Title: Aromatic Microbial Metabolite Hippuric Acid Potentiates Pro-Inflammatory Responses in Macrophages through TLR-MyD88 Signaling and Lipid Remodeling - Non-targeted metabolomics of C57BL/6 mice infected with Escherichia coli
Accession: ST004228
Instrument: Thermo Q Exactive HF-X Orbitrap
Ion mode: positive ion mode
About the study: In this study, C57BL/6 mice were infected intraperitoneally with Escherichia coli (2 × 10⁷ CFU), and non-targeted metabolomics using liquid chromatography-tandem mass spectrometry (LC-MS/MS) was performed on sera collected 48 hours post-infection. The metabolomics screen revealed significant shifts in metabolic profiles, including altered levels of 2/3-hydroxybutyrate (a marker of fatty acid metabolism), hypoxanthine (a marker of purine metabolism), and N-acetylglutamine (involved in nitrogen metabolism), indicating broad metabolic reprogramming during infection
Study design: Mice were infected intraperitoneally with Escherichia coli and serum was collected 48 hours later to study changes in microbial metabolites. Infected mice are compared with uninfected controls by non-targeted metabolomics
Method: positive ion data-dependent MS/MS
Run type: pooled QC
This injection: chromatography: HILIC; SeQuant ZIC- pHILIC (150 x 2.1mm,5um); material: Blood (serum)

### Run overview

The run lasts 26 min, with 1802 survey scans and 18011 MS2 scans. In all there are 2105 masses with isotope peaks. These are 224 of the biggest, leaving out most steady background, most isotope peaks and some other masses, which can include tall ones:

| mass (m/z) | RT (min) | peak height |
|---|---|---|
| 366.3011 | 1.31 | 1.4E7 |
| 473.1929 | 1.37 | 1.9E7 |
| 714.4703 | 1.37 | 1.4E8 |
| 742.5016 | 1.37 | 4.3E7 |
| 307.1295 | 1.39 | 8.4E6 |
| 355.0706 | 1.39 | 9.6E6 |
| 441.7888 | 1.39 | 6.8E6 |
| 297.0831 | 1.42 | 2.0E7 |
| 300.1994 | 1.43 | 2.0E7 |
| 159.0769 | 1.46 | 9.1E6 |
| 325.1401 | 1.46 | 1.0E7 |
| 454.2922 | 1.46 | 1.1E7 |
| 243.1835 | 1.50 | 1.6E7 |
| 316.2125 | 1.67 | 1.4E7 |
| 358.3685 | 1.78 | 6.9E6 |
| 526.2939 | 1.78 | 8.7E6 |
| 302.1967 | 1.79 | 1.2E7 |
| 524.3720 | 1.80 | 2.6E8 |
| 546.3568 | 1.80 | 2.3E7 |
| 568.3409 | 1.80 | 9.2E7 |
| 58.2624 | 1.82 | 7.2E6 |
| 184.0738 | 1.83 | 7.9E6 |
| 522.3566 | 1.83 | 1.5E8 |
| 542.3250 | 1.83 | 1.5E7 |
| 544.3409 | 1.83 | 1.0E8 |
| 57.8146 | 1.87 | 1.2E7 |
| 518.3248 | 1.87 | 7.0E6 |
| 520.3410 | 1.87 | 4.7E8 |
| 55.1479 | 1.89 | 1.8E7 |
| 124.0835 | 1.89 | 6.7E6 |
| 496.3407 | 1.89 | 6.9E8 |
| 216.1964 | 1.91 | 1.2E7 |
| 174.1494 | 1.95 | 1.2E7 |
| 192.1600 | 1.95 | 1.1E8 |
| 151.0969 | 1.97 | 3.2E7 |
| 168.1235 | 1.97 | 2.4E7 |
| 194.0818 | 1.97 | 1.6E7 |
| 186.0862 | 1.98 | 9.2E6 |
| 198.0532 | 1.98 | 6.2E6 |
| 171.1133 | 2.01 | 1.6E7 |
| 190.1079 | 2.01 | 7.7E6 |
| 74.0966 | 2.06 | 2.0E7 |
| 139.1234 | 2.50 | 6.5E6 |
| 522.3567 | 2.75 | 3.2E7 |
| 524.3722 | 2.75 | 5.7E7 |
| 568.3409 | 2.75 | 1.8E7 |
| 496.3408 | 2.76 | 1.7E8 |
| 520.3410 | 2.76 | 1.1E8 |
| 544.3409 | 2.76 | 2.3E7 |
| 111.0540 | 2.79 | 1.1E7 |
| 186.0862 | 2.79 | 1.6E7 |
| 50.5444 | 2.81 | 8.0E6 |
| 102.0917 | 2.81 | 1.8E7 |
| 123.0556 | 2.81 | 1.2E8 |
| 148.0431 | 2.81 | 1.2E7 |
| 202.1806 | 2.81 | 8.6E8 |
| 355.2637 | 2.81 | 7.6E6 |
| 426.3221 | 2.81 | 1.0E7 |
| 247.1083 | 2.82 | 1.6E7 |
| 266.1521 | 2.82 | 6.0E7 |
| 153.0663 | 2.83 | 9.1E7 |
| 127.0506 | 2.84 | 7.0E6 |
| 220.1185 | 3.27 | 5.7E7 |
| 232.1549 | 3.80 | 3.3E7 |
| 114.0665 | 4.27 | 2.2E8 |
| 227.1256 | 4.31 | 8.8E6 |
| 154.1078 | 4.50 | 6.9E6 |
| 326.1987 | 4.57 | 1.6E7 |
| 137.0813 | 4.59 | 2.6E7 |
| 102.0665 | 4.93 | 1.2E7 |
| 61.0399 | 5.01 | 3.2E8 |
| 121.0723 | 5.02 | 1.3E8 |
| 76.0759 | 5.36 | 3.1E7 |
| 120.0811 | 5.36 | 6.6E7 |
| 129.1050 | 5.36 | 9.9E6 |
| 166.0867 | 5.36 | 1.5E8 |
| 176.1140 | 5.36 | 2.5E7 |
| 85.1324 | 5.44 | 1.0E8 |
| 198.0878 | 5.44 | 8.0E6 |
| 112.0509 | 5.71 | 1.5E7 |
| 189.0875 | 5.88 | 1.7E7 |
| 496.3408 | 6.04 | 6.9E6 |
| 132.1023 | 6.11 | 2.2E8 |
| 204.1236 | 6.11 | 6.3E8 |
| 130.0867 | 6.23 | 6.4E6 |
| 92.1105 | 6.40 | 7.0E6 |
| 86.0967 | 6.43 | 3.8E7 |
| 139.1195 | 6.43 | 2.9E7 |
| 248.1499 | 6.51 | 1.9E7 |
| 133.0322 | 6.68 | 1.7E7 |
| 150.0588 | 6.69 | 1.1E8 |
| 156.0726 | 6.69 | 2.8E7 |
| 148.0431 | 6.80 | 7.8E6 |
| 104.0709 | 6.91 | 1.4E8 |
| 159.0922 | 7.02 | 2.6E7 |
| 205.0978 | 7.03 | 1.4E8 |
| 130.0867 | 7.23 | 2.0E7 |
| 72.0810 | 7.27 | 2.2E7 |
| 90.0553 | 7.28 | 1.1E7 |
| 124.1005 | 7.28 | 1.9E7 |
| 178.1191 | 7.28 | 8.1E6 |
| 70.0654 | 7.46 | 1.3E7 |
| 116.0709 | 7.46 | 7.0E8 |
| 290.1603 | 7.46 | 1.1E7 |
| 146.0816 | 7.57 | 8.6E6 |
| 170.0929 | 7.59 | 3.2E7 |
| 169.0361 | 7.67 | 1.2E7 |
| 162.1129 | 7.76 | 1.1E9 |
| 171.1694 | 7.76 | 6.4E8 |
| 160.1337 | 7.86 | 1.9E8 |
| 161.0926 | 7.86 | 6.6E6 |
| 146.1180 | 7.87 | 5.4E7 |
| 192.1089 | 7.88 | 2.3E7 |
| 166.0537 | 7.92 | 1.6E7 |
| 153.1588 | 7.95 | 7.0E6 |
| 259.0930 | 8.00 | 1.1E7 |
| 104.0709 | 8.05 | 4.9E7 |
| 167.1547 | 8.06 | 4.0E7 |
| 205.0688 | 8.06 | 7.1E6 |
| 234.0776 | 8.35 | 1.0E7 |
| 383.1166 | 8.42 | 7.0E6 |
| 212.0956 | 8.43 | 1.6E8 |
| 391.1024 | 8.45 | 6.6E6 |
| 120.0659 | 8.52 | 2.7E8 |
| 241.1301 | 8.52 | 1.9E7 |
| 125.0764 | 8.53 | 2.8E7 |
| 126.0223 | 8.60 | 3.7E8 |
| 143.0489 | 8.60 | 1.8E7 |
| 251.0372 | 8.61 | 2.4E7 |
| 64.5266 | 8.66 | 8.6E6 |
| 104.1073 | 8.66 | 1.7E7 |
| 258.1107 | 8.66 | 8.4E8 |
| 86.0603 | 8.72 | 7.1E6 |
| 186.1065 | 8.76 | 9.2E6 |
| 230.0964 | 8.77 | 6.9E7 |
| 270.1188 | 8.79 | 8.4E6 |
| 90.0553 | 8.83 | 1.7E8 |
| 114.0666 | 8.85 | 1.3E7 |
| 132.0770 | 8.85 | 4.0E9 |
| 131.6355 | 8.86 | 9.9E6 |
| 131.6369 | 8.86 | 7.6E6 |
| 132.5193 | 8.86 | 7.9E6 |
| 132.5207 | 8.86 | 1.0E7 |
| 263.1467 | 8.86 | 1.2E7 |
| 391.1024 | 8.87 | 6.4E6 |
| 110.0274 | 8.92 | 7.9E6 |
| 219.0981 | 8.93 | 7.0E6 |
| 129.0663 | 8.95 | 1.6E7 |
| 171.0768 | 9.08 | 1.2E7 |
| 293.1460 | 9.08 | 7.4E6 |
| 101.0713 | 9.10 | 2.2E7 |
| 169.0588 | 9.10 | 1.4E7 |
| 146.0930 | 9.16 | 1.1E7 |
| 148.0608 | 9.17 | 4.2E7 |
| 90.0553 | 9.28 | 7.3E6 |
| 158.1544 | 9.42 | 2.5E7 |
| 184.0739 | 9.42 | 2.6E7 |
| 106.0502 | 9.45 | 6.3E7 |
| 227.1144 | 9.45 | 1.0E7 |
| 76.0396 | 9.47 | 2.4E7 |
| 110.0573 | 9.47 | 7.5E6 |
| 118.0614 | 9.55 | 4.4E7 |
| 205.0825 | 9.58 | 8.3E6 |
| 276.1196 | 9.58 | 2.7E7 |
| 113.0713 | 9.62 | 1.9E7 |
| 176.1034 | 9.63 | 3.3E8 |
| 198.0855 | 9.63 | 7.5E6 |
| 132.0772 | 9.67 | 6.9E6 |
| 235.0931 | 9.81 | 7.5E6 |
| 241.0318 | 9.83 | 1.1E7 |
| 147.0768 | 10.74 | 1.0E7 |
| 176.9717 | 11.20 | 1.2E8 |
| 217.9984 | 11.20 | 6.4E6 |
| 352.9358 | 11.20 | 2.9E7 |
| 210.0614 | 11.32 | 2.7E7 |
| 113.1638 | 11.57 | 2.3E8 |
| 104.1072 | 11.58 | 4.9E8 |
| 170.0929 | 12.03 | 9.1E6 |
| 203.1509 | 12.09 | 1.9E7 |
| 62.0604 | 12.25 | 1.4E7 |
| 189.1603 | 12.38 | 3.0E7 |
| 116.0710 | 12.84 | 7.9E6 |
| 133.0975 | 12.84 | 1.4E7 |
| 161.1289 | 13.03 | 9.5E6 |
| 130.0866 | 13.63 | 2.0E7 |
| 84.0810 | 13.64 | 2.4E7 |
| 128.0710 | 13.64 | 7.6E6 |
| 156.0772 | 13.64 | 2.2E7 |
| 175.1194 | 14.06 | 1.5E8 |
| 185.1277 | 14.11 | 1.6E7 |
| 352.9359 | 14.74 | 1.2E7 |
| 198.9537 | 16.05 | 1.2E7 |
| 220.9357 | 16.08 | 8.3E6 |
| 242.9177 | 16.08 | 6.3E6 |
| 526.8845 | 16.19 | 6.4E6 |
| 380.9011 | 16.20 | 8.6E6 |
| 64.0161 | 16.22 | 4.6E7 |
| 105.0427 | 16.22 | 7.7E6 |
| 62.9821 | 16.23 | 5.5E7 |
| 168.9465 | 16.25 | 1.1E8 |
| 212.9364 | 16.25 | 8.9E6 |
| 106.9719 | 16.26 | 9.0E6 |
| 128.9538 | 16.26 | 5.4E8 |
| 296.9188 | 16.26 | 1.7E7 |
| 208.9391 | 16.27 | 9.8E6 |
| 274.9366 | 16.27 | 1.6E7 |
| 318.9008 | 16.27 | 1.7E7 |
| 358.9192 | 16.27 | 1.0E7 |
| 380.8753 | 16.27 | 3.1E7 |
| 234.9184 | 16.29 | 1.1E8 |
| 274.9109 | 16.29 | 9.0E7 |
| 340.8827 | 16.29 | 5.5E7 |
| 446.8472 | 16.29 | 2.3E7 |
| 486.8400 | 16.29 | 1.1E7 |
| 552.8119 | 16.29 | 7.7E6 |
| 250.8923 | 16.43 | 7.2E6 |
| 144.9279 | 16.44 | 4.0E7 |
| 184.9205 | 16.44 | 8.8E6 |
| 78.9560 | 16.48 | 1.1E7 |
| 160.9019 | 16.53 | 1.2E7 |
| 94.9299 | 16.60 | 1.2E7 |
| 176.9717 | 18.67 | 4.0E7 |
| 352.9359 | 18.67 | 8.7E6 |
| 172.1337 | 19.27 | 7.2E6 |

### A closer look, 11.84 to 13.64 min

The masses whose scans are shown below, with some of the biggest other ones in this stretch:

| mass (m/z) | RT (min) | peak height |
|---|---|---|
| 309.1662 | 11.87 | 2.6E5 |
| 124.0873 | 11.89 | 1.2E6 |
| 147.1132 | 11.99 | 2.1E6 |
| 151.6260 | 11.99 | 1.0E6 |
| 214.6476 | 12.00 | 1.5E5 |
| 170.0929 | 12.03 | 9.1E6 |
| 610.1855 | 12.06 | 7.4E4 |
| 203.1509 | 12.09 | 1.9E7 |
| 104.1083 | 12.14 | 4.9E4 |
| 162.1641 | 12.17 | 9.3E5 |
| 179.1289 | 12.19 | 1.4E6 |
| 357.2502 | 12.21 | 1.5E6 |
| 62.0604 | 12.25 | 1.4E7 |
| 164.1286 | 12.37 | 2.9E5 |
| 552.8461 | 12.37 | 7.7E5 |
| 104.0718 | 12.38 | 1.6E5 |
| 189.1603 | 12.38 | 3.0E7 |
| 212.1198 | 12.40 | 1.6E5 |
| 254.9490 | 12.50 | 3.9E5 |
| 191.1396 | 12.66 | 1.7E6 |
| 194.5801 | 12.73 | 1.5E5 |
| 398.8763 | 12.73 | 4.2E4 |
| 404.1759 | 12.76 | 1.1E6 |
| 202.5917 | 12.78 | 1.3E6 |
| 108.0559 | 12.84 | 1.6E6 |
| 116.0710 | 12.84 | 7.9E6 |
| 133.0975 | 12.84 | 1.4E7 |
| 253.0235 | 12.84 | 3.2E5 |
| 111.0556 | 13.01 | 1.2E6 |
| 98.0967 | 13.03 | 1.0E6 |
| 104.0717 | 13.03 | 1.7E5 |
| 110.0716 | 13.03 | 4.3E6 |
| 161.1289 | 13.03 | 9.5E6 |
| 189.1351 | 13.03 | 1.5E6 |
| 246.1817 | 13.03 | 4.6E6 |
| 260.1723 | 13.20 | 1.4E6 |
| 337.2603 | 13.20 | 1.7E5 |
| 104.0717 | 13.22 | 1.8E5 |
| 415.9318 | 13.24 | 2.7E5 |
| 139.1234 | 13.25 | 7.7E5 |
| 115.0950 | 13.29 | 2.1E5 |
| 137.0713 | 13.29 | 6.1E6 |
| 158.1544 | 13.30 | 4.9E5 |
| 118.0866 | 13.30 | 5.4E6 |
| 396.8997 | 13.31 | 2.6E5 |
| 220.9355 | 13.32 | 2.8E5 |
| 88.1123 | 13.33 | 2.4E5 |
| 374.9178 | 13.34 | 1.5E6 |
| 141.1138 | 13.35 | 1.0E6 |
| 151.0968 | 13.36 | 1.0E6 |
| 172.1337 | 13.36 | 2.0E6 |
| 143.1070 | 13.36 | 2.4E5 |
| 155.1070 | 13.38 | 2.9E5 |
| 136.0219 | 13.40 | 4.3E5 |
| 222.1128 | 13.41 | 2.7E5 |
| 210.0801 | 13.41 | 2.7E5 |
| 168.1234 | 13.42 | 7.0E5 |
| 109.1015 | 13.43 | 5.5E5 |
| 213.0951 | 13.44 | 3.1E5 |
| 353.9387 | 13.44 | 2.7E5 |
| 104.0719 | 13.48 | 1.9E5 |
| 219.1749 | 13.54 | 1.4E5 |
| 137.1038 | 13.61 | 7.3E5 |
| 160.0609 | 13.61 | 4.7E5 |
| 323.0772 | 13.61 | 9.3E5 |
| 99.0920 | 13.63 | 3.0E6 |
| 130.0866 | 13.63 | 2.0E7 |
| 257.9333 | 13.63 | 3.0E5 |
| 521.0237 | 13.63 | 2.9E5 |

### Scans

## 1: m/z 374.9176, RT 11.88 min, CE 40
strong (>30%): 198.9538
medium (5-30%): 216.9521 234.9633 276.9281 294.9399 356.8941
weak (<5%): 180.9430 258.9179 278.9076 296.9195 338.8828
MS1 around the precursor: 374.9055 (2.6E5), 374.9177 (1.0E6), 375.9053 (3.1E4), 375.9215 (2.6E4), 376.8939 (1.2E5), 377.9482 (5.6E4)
Reads as inorganic or metal-containing ion.

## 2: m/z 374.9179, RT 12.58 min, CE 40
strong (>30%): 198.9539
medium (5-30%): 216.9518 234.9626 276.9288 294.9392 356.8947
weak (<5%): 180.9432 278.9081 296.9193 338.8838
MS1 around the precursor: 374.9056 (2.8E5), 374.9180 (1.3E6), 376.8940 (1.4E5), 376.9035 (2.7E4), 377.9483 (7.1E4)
Reads as inorganic or metal-containing ion.

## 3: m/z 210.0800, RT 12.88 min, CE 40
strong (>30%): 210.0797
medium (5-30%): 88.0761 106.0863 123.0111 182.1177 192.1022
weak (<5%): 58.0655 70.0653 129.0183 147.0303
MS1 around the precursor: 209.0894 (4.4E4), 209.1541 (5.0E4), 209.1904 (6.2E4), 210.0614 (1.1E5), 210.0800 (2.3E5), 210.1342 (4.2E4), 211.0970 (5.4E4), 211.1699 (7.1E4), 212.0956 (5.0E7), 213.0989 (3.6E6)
The ion is C7H16NO4S+.
Possible structures (probability): 3-[bis(2-hydroxyethyl)amino]propane-1-sulfonic acid, O=S(=O)(O)CCCN(CCO)CCO as [M+H-H2O]+: 0.19; 3[N-Morpholino]propane sulfonic acid, O=S(=O)(O)CCCN1CCOCC1 as [M+H]+: 0.04; not listed: 0.77
Peak formulas, by exact mass: 58.0655 C3H8N+; 70.0653 C4H8N+; 88.0761 C4H10NO+; 106.0863 C4H12NO2+; 123.0111 C3H7O3S+ (C4H9NO lost); 210.0797 precursor

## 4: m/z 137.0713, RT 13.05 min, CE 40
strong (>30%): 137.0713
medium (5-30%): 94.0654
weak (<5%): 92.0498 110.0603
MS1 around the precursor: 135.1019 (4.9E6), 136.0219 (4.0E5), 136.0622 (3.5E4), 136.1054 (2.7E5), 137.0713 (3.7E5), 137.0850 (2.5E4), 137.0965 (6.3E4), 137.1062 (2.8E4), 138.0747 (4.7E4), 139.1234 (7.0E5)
The ion is C7H9N2O+. Likely class: Pyridines and derivatives.
Peak formulas, by exact mass: 92.0498 C6H6N+ (CH3NO lost); 94.0654 C6H8N+ (HNCO lost); 110.0603 C6H8NO+ (HCN lost); 137.0713 precursor

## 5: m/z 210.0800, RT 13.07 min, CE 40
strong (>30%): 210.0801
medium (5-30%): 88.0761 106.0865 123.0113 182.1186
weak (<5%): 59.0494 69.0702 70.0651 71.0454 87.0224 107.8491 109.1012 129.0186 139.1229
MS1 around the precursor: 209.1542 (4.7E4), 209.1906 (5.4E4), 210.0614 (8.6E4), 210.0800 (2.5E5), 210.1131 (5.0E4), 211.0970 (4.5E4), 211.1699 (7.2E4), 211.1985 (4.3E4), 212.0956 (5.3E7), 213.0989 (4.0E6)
The ion is C7H16NO4S+.
Possible structures (probability): 3-[bis(2-hydroxyethyl)amino]propane-1-sulfonic acid, O=S(=O)(O)CCCN(CCO)CCO as [M+H-H2O]+: 0.19; 3[N-Morpholino]propane sulfonic acid, O=S(=O)(O)CCCN1CCOCC1 as [M+H]+: 0.04; not listed: 0.77
Peak formulas, by exact mass: 59.0494 C3H7O+; 69.0702 C5H9+; 70.0651 C4H8N+; 88.0761 C4H10NO+; 106.0865 C4H12NO2+; 123.0113 C3H7O3S+ (C4H9NO lost); 210.0801 precursor

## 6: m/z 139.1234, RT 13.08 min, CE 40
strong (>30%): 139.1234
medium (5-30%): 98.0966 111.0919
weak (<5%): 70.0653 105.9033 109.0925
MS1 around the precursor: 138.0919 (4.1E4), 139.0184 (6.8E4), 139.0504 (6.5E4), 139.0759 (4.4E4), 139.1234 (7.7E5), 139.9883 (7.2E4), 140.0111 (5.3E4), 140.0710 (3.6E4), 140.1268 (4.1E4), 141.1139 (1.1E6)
The ion is C8H15N2+.
Peak formulas, by exact mass: 70.0653 C4H8N+ (C4H7N lost); 98.0966 C6H12N+ (C2H3N lost); 111.0919 C6H11N2+ (C2H4 lost); 139.1234 precursor

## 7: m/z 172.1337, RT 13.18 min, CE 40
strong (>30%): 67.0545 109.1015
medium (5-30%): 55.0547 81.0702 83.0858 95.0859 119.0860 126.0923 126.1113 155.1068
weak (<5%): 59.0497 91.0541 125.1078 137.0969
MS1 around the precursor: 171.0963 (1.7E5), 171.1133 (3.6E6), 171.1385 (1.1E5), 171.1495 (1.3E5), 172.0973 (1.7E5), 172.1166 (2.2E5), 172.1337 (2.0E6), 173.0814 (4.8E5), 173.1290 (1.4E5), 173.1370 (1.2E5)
The ion is C9H18NO2+.
Peak formulas, by exact mass: 55.0547 C4H7+; 59.0497 C3H7O+; 67.0545 C5H7+; 81.0702 C6H9+ (C3H9NO2 lost); 83.0858 C6H11+ (C3H7NO2 lost); 95.0859 C7H11+ (C2H7NO2 lost); 109.1015 C8H13+ (CH5NO2 lost); 119.0860 C9H11+ (2 H2O + NH3 lost); 137.0969 C9H13O+ (H2O + NH3 lost); 155.1068 C9H15O2+ (NH3 lost)

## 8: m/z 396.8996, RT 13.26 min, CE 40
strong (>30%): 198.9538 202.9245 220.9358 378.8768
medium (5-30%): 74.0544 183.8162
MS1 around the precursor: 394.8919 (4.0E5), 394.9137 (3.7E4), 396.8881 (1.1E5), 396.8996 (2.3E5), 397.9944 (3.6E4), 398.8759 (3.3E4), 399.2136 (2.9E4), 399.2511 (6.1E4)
Reads as inorganic or metal-containing ion.

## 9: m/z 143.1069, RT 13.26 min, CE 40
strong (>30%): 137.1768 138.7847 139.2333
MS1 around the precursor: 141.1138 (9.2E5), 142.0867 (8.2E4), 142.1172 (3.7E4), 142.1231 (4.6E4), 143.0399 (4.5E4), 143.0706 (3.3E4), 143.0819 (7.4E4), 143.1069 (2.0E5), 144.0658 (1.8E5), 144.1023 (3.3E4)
Best ion formula, uncertain: C8H15O2+. This scan alone may not settle the call.

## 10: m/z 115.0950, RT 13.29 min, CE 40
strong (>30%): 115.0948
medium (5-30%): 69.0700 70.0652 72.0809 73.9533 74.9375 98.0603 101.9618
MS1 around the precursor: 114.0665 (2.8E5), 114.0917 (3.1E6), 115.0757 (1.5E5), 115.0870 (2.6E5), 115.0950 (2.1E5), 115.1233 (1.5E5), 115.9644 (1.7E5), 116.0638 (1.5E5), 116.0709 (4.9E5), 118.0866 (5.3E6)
Ion C6H12NO+, likely [M+H]+ of C6H11NO; structure open. The selected precursor is its M+1 isotope peak. The spectrum may be mixed.

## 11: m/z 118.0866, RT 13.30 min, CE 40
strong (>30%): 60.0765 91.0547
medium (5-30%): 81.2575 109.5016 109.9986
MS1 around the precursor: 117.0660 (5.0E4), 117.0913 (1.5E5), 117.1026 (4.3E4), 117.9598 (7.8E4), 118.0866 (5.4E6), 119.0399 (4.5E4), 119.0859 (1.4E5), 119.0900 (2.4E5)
The ion is C5H12NO2+. Some main peaks are unassigned, so the spectrum may be mixed.

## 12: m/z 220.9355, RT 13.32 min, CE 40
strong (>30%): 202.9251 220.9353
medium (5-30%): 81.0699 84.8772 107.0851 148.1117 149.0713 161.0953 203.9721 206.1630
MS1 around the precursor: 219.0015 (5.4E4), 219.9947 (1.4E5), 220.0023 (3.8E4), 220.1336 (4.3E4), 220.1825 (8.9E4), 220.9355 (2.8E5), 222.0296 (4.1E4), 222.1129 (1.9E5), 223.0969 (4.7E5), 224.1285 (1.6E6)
Reads as inorganic or metal-containing ion.

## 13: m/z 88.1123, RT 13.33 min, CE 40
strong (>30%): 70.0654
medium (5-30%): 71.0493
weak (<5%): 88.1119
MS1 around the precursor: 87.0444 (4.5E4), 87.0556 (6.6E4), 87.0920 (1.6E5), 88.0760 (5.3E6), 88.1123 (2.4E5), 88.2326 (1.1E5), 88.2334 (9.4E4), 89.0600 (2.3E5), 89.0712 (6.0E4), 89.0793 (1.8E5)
Best ion formula, uncertain: C5H14N+. The spectrum may be mixed.

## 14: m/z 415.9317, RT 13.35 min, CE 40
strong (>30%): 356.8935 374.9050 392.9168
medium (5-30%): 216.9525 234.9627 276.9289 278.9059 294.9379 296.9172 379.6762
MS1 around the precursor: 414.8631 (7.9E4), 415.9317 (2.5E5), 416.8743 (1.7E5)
Reads as inorganic or metal-containing ion.

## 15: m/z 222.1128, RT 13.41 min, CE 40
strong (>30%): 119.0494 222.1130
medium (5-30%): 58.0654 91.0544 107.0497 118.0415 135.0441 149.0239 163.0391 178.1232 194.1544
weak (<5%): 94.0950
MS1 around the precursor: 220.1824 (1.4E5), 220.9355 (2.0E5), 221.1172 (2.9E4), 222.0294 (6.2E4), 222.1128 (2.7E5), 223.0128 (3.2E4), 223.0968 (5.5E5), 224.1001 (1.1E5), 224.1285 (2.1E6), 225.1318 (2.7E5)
The ion is C12H16NO3+.
Peak formulas, by exact mass: 58.0654 C3H8N+; 91.0544 C7H7+; 107.0497 C7H7O+; 118.0415 C8H6O+•; 119.0494 C8H7O+; 135.0441 C8H7O2+ (C4H9NO lost); 149.0239 C8H5O3+ (C4H11N lost); 163.0391 C9H7O3+ (C3H9N lost); 178.1232 C11H16NO+ (CO2 lost); 222.1130 precursor

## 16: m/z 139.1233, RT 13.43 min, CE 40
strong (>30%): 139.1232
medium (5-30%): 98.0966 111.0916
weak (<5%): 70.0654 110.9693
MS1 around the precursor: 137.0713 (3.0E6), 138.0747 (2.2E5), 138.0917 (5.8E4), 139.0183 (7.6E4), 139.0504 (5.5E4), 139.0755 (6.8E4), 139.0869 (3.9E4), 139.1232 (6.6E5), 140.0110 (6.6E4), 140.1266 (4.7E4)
The ion is C8H15N2+.
Peak formulas, by exact mass: 70.0654 C4H8N+ (C4H7N lost); 98.0966 C6H12N+ (C2H3N lost); 111.0916 C6H11N2+ (C2H4 lost); 139.1232 precursor

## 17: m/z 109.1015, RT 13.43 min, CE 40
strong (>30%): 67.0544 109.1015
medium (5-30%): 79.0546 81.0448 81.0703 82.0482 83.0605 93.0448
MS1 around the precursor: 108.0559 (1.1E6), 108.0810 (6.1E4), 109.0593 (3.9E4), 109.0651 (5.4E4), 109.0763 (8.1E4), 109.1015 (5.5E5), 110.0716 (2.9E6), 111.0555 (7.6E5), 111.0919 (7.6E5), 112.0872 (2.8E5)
The ion is C8H13+.
Peak formulas, by exact mass: 67.0544 C5H7+ (C3H6 lost); 79.0546 C6H7+ (C2H6 lost); 81.0703 C6H9+ (C2H4 lost); 109.1015 precursor

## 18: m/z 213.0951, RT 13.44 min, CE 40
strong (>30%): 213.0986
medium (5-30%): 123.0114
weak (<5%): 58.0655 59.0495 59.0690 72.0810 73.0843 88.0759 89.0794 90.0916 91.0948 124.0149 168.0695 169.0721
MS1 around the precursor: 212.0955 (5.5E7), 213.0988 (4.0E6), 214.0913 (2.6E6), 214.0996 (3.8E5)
By mass alone: 169.0721 C6H9N4O2+, 90.0916 C4H12NO+, 88.0759 C4H10NO+, 59.0495 C3H7O+, 58.0655 C3H8N+. No formula scored well. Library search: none. The spectrum may be mixed.

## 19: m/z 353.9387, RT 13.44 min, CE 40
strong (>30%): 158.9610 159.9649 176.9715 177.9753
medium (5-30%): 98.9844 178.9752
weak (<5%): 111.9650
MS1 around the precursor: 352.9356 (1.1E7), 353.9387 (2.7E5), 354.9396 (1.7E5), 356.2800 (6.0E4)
Reads as inorganic or metal-containing ion.

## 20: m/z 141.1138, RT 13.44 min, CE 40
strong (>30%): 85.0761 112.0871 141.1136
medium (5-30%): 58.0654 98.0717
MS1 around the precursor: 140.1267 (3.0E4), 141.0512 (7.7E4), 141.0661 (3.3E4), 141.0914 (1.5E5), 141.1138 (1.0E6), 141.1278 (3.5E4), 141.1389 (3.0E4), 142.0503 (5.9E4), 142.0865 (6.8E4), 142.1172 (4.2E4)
[M+H]+ of C6H12N4; probably Methenamine, C1N2CN3CN1CN(C2)C3 or a near isomer. Likely class: Diazinanes.
Possible structures for C6H12N4 [M+H]+ (probability): Methenamine, C1N2CN3CN1CN(C2)C3: 0.45; not listed: 0.55
Peak formulas, by exact mass: 58.0654 C3H8N+ (C3H5N3 lost); 85.0761 C4H9N2+ (C2H4N2 lost); 98.0717 C4H8N3+ (C2H5N lost); 112.0871 C5H10N3+ (CH3N lost); 141.1136 precursor

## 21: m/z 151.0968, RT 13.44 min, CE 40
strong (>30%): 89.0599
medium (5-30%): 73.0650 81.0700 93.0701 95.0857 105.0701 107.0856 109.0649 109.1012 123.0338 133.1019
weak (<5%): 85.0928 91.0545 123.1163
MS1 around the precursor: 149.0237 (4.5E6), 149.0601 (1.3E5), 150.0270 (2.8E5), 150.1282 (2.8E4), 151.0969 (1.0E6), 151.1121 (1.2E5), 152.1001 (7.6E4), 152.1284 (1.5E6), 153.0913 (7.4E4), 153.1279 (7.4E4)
Ion C6H15O4+, likely [M+H]+ of C6H14O4; structure open. Likely class: Organooxygen compounds.
Possible structures for C6H14O4 [M+H]+ (probability): Triethylene glycol, OCCOCCOCCO: 0.52; not listed: 0.48
Peak formulas, by exact mass: 73.0650 C4H9O+ (C2H6O3 lost); 89.0599 C4H9O2+ (C2H6O2 lost)

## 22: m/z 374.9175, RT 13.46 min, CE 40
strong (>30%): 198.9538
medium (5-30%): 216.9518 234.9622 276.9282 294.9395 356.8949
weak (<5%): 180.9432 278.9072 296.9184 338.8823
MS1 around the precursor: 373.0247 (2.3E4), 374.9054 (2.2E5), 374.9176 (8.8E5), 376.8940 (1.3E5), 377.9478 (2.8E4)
Reads as inorganic or metal-containing ion.

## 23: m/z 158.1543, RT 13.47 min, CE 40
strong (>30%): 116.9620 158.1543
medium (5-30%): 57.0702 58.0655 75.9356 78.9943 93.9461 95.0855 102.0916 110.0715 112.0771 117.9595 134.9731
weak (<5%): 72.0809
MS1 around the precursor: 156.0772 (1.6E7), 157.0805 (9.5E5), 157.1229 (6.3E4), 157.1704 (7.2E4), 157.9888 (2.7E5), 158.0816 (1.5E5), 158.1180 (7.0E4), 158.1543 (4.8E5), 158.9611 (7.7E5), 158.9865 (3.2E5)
Best ion formula, uncertain: C9H20NO+. The spectrum may be mixed.

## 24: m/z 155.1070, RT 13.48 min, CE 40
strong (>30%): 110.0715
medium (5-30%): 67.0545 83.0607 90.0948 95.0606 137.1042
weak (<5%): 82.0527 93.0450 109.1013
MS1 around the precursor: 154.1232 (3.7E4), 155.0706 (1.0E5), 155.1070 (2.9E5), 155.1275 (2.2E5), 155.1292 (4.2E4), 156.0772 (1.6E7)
Best ion formula, uncertain: C9H15O2+. This spectrum alone may not be enough to confirm it. The spectrum may be mixed.

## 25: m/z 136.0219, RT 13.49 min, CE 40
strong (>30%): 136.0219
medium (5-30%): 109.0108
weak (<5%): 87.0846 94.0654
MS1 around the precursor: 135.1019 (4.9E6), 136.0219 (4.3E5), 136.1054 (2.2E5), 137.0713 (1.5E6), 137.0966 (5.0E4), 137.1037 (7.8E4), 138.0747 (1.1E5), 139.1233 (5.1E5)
The ion is C7H6NS+.
Peak formulas, by exact mass: 109.0108 C6H5S+ (HCN lost); 136.0219 precursor

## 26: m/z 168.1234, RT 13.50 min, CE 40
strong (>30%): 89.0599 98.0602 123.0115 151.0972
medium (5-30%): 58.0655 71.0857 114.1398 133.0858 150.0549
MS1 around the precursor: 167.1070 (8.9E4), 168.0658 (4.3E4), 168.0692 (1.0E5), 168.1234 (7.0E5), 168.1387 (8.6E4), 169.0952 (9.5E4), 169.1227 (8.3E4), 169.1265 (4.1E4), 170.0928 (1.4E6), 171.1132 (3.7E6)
The ion is C6H18NO4+.
Peak formulas, by exact mass: 71.0857 C5H11+; 89.0599 C4H9O2+; 133.0858 C6H13O3+ (H2O + NH3 lost); 151.0972 C6H15O4+ (NH3 lost)

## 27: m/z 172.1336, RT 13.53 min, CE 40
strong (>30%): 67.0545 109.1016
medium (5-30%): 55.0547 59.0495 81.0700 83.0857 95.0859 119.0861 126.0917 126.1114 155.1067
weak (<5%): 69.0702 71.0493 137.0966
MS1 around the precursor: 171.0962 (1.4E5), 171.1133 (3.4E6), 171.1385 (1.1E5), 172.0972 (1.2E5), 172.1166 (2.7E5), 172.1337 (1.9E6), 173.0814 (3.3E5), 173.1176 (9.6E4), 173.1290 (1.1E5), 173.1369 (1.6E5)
The ion is C9H18NO2+.
Peak formulas, by exact mass: 55.0547 C4H7+; 59.0495 C3H7O+; 67.0545 C5H7+; 81.0700 C6H9+ (C3H9NO2 lost); 83.0857 C6H11+ (C3H7NO2 lost); 95.0859 C7H11+ (C2H7NO2 lost); 109.1016 C8H13+ (CH5NO2 lost); 119.0861 C9H11+ (2 H2O + NH3 lost); 137.0966 C9H13O+ (H2O + NH3 lost); 155.1067 C9H15O2+ (NH3 lost)

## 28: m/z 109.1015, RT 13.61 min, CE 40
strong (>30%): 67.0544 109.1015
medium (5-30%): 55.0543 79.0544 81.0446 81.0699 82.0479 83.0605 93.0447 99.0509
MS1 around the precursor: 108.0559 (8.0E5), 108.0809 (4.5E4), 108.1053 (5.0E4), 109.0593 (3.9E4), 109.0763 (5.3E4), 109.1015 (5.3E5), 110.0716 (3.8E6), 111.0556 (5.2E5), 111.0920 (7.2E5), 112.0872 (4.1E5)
The ion is C8H13+.
Peak formulas, by exact mass: 55.0543 C4H7+ (C4H6 lost); 67.0544 C5H7+ (C3H6 lost); 79.0544 C6H7+ (C2H6 lost); 81.0699 C6H9+ (C2H4 lost); 109.1015 precursor

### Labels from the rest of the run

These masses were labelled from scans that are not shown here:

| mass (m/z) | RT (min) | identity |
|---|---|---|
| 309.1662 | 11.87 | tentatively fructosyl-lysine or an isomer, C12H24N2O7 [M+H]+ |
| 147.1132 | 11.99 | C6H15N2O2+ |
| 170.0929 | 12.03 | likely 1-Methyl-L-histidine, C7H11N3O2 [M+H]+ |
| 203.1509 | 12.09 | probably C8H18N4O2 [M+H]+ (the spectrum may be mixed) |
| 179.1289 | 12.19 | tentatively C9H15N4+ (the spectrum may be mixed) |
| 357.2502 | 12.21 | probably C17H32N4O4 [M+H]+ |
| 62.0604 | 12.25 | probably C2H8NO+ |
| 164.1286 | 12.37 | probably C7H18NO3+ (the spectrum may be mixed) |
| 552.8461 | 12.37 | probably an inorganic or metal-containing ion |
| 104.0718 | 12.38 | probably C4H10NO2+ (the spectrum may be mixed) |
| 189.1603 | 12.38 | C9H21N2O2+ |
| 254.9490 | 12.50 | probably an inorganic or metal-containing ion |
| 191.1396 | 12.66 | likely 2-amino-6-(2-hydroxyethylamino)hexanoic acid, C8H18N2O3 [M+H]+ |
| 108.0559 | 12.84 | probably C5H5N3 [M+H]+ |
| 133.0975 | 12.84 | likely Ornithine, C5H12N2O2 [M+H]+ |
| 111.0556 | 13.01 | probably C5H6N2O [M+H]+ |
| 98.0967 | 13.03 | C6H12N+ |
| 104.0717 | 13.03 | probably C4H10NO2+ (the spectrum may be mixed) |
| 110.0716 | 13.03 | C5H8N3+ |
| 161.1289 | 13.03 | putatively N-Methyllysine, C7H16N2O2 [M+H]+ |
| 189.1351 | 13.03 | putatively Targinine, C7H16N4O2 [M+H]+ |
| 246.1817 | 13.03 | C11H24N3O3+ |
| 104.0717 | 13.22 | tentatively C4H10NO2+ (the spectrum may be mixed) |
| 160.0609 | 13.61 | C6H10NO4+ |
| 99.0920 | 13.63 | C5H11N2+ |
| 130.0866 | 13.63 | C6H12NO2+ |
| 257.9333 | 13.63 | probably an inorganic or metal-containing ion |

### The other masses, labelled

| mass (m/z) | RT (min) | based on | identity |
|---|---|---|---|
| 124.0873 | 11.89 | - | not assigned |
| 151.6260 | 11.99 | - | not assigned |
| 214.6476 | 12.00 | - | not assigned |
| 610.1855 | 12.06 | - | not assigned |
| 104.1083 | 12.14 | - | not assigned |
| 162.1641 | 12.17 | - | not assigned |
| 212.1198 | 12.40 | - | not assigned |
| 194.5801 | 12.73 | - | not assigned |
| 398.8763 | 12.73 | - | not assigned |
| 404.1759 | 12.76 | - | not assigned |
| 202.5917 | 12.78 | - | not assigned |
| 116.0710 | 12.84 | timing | probably [M+H-NH3]+ of the molecule that gives 133.0975 (likely Ornithine) |
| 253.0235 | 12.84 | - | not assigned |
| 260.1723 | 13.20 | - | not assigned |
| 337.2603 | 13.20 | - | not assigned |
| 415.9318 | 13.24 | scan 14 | probably an inorganic or metal-containing ion |
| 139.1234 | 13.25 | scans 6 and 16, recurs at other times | C8H15N2+ (perhaps background, or a peak's tail) |
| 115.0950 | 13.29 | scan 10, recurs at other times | perhaps an isotope peak of C6H12NO+ (perhaps background, or a peak's tail) |
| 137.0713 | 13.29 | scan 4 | C7H9N2O+ |
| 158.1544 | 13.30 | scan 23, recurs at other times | tentatively C9H20NO+ (the spectrum may be mixed) (perhaps background, or a peak's tail) |
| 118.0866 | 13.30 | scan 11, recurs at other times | probably C5H12NO2+ (the spectrum may be mixed) (perhaps background, or a peak's tail) |
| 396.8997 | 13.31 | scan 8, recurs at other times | probably an inorganic or metal-containing ion (perhaps background, or a peak's tail) |
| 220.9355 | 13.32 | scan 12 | probably an inorganic or metal-containing ion |
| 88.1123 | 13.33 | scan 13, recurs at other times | tentatively C5H14N+ (the spectrum may be mixed) (perhaps background, or a peak's tail) |
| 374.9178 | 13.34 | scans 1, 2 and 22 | probably an inorganic or metal-containing ion |
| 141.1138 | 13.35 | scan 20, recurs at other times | likely Methenamine or an isomer, C6H12N4 [M+H]+, usually a lab contaminant (perhaps background, or a peak's tail) |
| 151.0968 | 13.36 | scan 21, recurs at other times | probably C6H14O4 [M+H]+ (perhaps background, or a peak's tail) |
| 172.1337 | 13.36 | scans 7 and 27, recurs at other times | C9H18NO2+ (perhaps background, or a peak's tail) |
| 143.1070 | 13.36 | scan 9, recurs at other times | tentatively C8H15O2+ (perhaps background, or a peak's tail) |
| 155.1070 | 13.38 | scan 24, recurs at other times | tentatively C9H15O2+ (the spectrum may be mixed) (perhaps background, or a peak's tail) |
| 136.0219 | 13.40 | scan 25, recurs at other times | C7H6NS+ (perhaps background, or a peak's tail) |
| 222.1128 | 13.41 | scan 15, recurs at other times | C12H16NO3+ (perhaps background, or a peak's tail) |
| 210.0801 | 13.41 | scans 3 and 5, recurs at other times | C7H16NO4S+ (perhaps background, or a peak's tail) |
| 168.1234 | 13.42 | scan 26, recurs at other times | C6H18NO4+ (perhaps background, or a peak's tail) |
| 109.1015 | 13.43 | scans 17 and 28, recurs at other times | C8H13+ (perhaps background, or a peak's tail) |
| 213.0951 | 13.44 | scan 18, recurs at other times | not assigned (perhaps background, or a peak's tail) |
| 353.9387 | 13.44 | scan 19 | probably an inorganic or metal-containing ion |
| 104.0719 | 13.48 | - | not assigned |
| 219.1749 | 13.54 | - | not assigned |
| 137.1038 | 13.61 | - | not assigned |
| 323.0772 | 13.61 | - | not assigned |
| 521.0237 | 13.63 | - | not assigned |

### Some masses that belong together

- At 12.84 min, 2 masses probably come from one molecule, likely Ornithine (C5H12N2O2): 133.0975 [M+H]+ and 116.0710 [M+H-NH3]+.